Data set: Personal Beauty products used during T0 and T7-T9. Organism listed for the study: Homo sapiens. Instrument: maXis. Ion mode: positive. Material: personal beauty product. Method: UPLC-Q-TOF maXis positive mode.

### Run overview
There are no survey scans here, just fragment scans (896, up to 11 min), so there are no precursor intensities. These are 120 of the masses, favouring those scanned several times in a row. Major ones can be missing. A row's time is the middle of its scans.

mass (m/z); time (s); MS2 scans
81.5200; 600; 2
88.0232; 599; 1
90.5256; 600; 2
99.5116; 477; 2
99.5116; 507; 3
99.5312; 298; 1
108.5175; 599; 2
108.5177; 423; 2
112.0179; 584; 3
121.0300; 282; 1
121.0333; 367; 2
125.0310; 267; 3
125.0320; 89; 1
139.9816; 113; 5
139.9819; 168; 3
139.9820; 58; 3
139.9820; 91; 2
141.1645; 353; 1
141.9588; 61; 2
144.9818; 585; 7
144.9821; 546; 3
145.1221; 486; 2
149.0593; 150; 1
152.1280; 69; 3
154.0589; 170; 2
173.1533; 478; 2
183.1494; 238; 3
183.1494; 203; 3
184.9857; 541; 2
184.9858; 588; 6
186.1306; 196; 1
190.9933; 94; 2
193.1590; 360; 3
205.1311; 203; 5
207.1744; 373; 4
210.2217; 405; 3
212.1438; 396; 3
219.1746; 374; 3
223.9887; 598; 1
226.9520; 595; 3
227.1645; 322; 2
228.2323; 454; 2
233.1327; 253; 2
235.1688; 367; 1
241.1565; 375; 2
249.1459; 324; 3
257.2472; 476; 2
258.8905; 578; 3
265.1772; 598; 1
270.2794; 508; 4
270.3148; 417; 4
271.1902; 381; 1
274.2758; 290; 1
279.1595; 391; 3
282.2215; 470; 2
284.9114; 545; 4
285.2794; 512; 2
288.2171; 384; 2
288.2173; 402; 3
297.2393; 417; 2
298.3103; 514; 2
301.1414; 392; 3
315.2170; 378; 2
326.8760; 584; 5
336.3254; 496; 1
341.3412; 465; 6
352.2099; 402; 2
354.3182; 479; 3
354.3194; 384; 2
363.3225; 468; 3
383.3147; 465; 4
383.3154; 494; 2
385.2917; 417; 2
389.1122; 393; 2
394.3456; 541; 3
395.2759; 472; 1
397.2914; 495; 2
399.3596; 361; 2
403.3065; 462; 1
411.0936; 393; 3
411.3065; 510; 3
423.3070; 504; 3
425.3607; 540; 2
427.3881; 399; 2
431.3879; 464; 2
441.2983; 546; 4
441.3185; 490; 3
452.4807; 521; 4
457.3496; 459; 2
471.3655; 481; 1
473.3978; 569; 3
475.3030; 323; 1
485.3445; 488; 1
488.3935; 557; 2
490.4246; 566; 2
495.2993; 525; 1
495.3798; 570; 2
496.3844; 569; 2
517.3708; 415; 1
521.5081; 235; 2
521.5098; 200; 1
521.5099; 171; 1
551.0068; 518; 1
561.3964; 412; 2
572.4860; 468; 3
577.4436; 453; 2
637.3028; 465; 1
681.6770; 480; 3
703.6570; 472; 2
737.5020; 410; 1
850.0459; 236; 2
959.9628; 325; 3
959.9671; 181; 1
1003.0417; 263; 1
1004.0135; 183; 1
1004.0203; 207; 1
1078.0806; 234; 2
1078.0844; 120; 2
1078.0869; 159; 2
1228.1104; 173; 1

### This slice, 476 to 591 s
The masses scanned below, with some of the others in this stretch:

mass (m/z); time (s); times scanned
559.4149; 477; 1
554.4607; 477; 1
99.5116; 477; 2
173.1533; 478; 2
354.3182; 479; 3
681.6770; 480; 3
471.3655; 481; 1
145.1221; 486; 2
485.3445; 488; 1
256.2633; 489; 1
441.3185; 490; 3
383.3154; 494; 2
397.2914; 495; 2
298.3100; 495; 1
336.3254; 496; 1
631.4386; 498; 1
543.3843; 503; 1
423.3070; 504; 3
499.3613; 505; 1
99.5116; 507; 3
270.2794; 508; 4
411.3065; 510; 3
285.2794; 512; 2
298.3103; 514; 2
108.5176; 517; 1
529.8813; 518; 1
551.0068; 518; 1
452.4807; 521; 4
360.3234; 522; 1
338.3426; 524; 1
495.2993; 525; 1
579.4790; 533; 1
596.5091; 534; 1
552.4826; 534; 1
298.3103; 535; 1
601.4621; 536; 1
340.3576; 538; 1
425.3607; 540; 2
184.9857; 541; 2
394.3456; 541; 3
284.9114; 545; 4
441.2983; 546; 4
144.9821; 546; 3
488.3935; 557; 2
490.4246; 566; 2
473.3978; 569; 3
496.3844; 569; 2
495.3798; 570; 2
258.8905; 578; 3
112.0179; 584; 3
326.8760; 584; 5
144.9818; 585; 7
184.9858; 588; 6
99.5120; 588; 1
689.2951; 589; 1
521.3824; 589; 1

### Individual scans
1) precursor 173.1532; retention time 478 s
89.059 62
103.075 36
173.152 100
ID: Ion C10H21O2+, likely [M+H]+ of C10H20O2; structure open.
Ranked candidates for C10H20O2 [M+H]+: Capric acid, CCCCCCCCCC(=O)O: 0.08; Hexyl butyrate, CCCCCCOC(=O)CCC: 0.06; Hexyl isobutyrate, CCCCCCOC(=O)C(C)C: 0.04; none of these: 0.82

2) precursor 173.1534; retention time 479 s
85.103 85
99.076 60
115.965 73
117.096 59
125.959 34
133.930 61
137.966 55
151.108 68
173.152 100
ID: Ion C10H21O2+, likely [M+H]+ of C10H20O2; structure open. Much of the strong signal is not assigned to this ion.

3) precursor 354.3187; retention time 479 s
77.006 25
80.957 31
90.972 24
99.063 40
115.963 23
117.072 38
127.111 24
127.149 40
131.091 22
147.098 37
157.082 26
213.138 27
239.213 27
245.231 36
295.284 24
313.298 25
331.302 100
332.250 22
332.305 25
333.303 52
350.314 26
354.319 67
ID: Formula: undetermined. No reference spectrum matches.

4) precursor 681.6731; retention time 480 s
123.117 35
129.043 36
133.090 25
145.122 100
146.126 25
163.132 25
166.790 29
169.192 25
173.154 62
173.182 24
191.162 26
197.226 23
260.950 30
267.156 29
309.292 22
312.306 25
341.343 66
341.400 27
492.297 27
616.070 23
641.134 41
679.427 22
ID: The ion at 341.343 would be the monomer if this is a proton-bound dimer. Ranked ion formulas (unconfirmed): C44H89O4+ 0.17. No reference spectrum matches.

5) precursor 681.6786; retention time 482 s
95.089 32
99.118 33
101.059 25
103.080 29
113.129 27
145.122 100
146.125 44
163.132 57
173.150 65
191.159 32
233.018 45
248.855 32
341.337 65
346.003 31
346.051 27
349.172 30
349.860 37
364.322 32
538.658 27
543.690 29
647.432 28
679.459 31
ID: Formula: undetermined. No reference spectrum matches.

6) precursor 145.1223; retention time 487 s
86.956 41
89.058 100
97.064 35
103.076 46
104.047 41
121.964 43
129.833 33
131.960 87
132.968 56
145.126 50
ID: Losses from the precursor: C3H6 to 103.076. Assigned product ions: 103.076 C5H11O2+, 97.064 C6H9O+. Ion C8H17O2+, likely [M+H]+ of C8H16O2; structure open. Much of the strong signal is not assigned to this ion.

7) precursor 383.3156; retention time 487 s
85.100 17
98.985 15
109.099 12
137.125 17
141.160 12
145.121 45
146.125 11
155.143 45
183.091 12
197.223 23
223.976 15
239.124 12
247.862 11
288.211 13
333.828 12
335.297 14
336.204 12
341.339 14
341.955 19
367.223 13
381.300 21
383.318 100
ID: Peaks explained: 155.143 C10H19O+, 85.100 C6H13+. Ion formula probably C23H43O4+. Much of the strong signal is not assigned to this ion.

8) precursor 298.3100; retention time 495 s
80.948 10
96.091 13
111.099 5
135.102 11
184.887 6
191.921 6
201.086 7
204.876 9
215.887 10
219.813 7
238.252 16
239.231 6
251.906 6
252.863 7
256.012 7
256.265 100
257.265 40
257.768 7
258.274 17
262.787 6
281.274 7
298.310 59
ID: Ion C19H40NO+, likely [M+H]+ of C19H39NO; structure open.

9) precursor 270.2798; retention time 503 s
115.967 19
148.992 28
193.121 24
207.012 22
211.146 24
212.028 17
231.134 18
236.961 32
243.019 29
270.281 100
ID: Ion formula probably C17H36NO+. This scan alone may not settle the call. Much of the strong signal is not assigned to this ion.

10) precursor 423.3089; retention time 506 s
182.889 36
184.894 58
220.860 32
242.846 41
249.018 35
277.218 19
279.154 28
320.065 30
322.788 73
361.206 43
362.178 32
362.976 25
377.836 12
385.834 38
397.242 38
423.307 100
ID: Ion formula probably C23H44NaO5+. This ion alone may not settle the call. Much of the strong signal is not assigned to this ion.

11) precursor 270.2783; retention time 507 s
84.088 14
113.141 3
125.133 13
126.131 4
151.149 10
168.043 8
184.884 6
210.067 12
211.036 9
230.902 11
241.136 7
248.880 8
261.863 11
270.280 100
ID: Ion formula probably C17H36NO+. This scan alone may not settle the call.

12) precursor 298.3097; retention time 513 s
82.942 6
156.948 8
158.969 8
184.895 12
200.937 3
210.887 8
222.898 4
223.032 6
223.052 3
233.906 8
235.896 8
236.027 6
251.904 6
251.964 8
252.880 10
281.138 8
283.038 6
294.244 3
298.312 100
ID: Ion formula probably C19H40NO+. This scan alone may not settle the call.

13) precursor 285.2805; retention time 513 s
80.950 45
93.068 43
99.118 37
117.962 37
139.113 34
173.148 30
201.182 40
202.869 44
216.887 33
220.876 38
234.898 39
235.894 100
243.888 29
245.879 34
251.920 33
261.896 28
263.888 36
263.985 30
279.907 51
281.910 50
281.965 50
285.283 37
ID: Ion formula probably C18H37O2+. This scan alone may not settle the call. Much of the strong signal is not assigned to this ion.

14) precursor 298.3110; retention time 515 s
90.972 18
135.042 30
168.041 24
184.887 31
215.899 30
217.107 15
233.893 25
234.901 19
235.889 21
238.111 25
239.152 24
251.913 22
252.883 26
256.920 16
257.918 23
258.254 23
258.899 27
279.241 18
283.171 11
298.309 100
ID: Ion formula probably C19H40NO+. Much of the strong signal is not assigned to this ion.

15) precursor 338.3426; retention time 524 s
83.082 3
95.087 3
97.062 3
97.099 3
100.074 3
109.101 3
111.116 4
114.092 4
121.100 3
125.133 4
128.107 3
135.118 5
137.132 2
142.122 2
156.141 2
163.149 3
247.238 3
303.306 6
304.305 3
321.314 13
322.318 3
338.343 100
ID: Lipid FA 22:1 amide (C22H43NO, [M+H]+); chains and positions are not fixed.

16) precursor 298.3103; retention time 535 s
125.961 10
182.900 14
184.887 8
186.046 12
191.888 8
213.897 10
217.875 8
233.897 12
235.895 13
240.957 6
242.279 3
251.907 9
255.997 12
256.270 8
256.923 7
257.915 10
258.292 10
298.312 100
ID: Ion formula probably C19H40NO+.

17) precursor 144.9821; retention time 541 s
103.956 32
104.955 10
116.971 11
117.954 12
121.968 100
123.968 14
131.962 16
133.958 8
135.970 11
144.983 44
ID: Likely inorganic or metal-containing ion.

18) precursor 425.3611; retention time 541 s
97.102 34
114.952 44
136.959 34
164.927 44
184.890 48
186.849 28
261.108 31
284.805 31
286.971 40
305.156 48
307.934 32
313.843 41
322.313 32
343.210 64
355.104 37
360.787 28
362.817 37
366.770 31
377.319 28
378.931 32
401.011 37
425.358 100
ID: Ion formula probably C24H50NaO4+. This ion alone may not settle the call. Much of the strong signal is not assigned to this ion.

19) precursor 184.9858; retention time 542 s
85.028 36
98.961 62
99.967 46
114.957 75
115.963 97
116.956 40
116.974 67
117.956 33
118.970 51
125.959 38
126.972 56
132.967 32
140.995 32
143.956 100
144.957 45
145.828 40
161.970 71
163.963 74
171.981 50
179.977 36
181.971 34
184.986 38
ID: Likely inorganic or metal-containing ion.

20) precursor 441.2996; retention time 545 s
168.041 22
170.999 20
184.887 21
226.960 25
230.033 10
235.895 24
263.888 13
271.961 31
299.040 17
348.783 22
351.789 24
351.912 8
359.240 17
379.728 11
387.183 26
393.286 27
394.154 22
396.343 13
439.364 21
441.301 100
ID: Ion formula probably C26H42NaO4+. This ion alone may not settle the call. Much of the strong signal is not assigned to this ion.

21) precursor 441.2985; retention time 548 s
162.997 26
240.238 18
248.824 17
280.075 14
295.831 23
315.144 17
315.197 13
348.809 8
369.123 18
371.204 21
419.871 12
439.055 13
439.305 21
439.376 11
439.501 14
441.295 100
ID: Composition C26H42NaO4+; not identified further. This ion alone may not settle the call. Much of the strong signal is not assigned to this ion.

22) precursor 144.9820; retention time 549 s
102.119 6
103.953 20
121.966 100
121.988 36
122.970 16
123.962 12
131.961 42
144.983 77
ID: Likely inorganic or metal-containing ion.

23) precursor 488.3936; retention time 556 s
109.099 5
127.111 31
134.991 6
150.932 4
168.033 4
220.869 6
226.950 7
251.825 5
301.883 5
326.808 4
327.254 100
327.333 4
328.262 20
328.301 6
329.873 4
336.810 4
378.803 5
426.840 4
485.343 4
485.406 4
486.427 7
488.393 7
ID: Ion formula probably C27H54NO6+.

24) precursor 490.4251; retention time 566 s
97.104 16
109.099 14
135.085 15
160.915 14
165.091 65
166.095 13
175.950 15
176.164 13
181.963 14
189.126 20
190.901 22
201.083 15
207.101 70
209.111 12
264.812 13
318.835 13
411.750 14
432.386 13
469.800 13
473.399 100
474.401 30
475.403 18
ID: Losses from the precursor: NH3 to 473.399. [M+NH4]+ of C31H52O3; a weak lead is alpha-TOCHOPHERYL ACETATE, CC(=O)Oc1c(C)c(C)c2c(c1C)CCC(C)(CCCC(C)CCCC(C)CCCC(C)C)O2 or something close to it. Much of the strong signal is not assigned to this ion.

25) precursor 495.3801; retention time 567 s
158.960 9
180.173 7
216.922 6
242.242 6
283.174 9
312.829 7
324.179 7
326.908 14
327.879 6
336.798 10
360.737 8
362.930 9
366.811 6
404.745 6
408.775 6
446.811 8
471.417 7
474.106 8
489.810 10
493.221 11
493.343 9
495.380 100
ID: Comes out with scan 24, and the two masses fit one molecule, C31H52O3, as [M+NH4]+ there and [M+Na]+ here. So this ion is probably C31H52NaO3+.

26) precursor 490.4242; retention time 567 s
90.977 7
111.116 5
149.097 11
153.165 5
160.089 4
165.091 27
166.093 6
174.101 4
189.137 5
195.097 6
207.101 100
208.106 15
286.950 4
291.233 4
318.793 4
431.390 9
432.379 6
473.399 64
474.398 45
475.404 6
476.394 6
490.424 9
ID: Composition C31H56NO3+; not identified further. Class: Prenol lipids.

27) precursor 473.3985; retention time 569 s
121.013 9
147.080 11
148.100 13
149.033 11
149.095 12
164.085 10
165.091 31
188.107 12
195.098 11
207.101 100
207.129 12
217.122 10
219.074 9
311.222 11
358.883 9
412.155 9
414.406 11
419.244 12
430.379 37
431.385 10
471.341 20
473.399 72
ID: Appears at about the same time as scan 24, and the two masses fit one molecule, C31H52O3, as [M+NH4]+ there and [M+H]+ here. [M+H]+ of C31H52O3; a weak lead is alpha-TOCHOPHERYL ACETATE, CC(=O)Oc1c(C)c(C)c2c(c1C)CCC(C)(CCCC(C)CCCC(C)CCCC(C)C)O2 or something close to it. Class: Prenol lipids.

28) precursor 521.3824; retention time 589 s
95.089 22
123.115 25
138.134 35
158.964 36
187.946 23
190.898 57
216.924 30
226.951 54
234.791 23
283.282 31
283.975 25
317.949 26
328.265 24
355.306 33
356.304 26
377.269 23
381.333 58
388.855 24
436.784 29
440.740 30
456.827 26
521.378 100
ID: Ion formula probably C29H54NaO6+. This ion alone may not settle the call. Much of the strong signal is not assigned to this ion.

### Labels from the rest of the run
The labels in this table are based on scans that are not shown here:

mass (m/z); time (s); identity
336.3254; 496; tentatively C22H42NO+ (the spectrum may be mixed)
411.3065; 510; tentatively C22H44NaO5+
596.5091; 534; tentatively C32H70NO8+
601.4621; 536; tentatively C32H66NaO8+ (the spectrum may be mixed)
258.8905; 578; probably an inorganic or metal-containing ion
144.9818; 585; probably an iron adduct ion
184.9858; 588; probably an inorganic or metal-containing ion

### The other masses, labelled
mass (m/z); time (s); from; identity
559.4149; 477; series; likely a PEG-type polymer or detergent, in a series 44.026 Da apart in neutral mass
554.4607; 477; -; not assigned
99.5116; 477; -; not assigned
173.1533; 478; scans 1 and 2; probably C10H20O2 [M+H]+
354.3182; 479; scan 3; not assigned
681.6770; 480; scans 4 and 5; not assigned
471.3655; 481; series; likely a PEG-type polymer or detergent, in a series 44.026 Da apart in neutral mass
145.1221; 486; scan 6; probably C8H16O2 [M+H]+ (the spectrum may be mixed)
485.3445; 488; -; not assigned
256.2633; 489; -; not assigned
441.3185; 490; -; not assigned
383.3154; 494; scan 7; tentatively C23H43O4+ (the spectrum may be mixed)
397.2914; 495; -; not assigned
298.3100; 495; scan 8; probably C19H39NO [M+H]+
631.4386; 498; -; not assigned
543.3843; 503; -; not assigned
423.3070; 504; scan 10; tentatively C23H44NaO5+ (the spectrum may be mixed)
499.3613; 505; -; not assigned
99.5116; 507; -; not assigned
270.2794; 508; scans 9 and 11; tentatively C17H36NO+ (the spectrum may be mixed)
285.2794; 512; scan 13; tentatively C18H37O2+ (the spectrum may be mixed)
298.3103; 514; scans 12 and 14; tentatively C19H40NO+
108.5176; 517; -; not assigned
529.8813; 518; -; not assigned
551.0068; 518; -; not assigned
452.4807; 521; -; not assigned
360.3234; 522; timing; probably [M+Na]+ of the molecule that gives 338.3426 (FA 22:1 amide), usually a lab contaminant
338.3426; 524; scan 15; FA 22:1 amide, C22H43NO [M+H]+, usually a lab contaminant
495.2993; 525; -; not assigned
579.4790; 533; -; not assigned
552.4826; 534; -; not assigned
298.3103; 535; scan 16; tentatively C19H40NO+
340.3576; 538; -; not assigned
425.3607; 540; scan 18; tentatively C24H50NaO4+ (the spectrum may be mixed)
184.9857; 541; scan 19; probably an inorganic or metal-containing ion
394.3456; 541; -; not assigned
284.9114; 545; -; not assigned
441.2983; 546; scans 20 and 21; tentatively C26H42NaO4+ (the spectrum may be mixed)
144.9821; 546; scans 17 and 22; probably an inorganic or metal-containing ion
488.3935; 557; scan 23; tentatively C27H54NO6+
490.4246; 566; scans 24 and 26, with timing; probably [M+NH4]+ of the molecule that gives 473.3978 (tentatively alpha-TOCHOPHERYL ACETATE or an isomer)
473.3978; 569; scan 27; tentatively alpha-TOCHOPHERYL ACETATE or an isomer, C31H52O3 [M+H]+
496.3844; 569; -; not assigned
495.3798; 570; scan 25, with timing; probably [M+Na]+ of the molecule that gives 473.3978 (tentatively alpha-TOCHOPHERYL ACETATE or an isomer)
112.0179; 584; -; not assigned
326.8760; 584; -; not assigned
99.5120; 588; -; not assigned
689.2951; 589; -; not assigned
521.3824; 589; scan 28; tentatively C29H54NaO6+ (the spectrum may be mixed)

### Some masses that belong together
- At 524 s, 2 masses probably come from one molecule, FA 22:1 amide (C22H43NO), usually a lab contaminant: 338.3426 [M+H]+ and 360.3234 [M+Na]+.
- At 569 s, 3 masses probably come from one molecule, tentatively alpha-TOCHOPHERYL ACETATE or an isomer (C31H52O3): 473.3978 [M+H]+, 495.3798 [M+Na]+ and 490.4246 [M+NH4]+.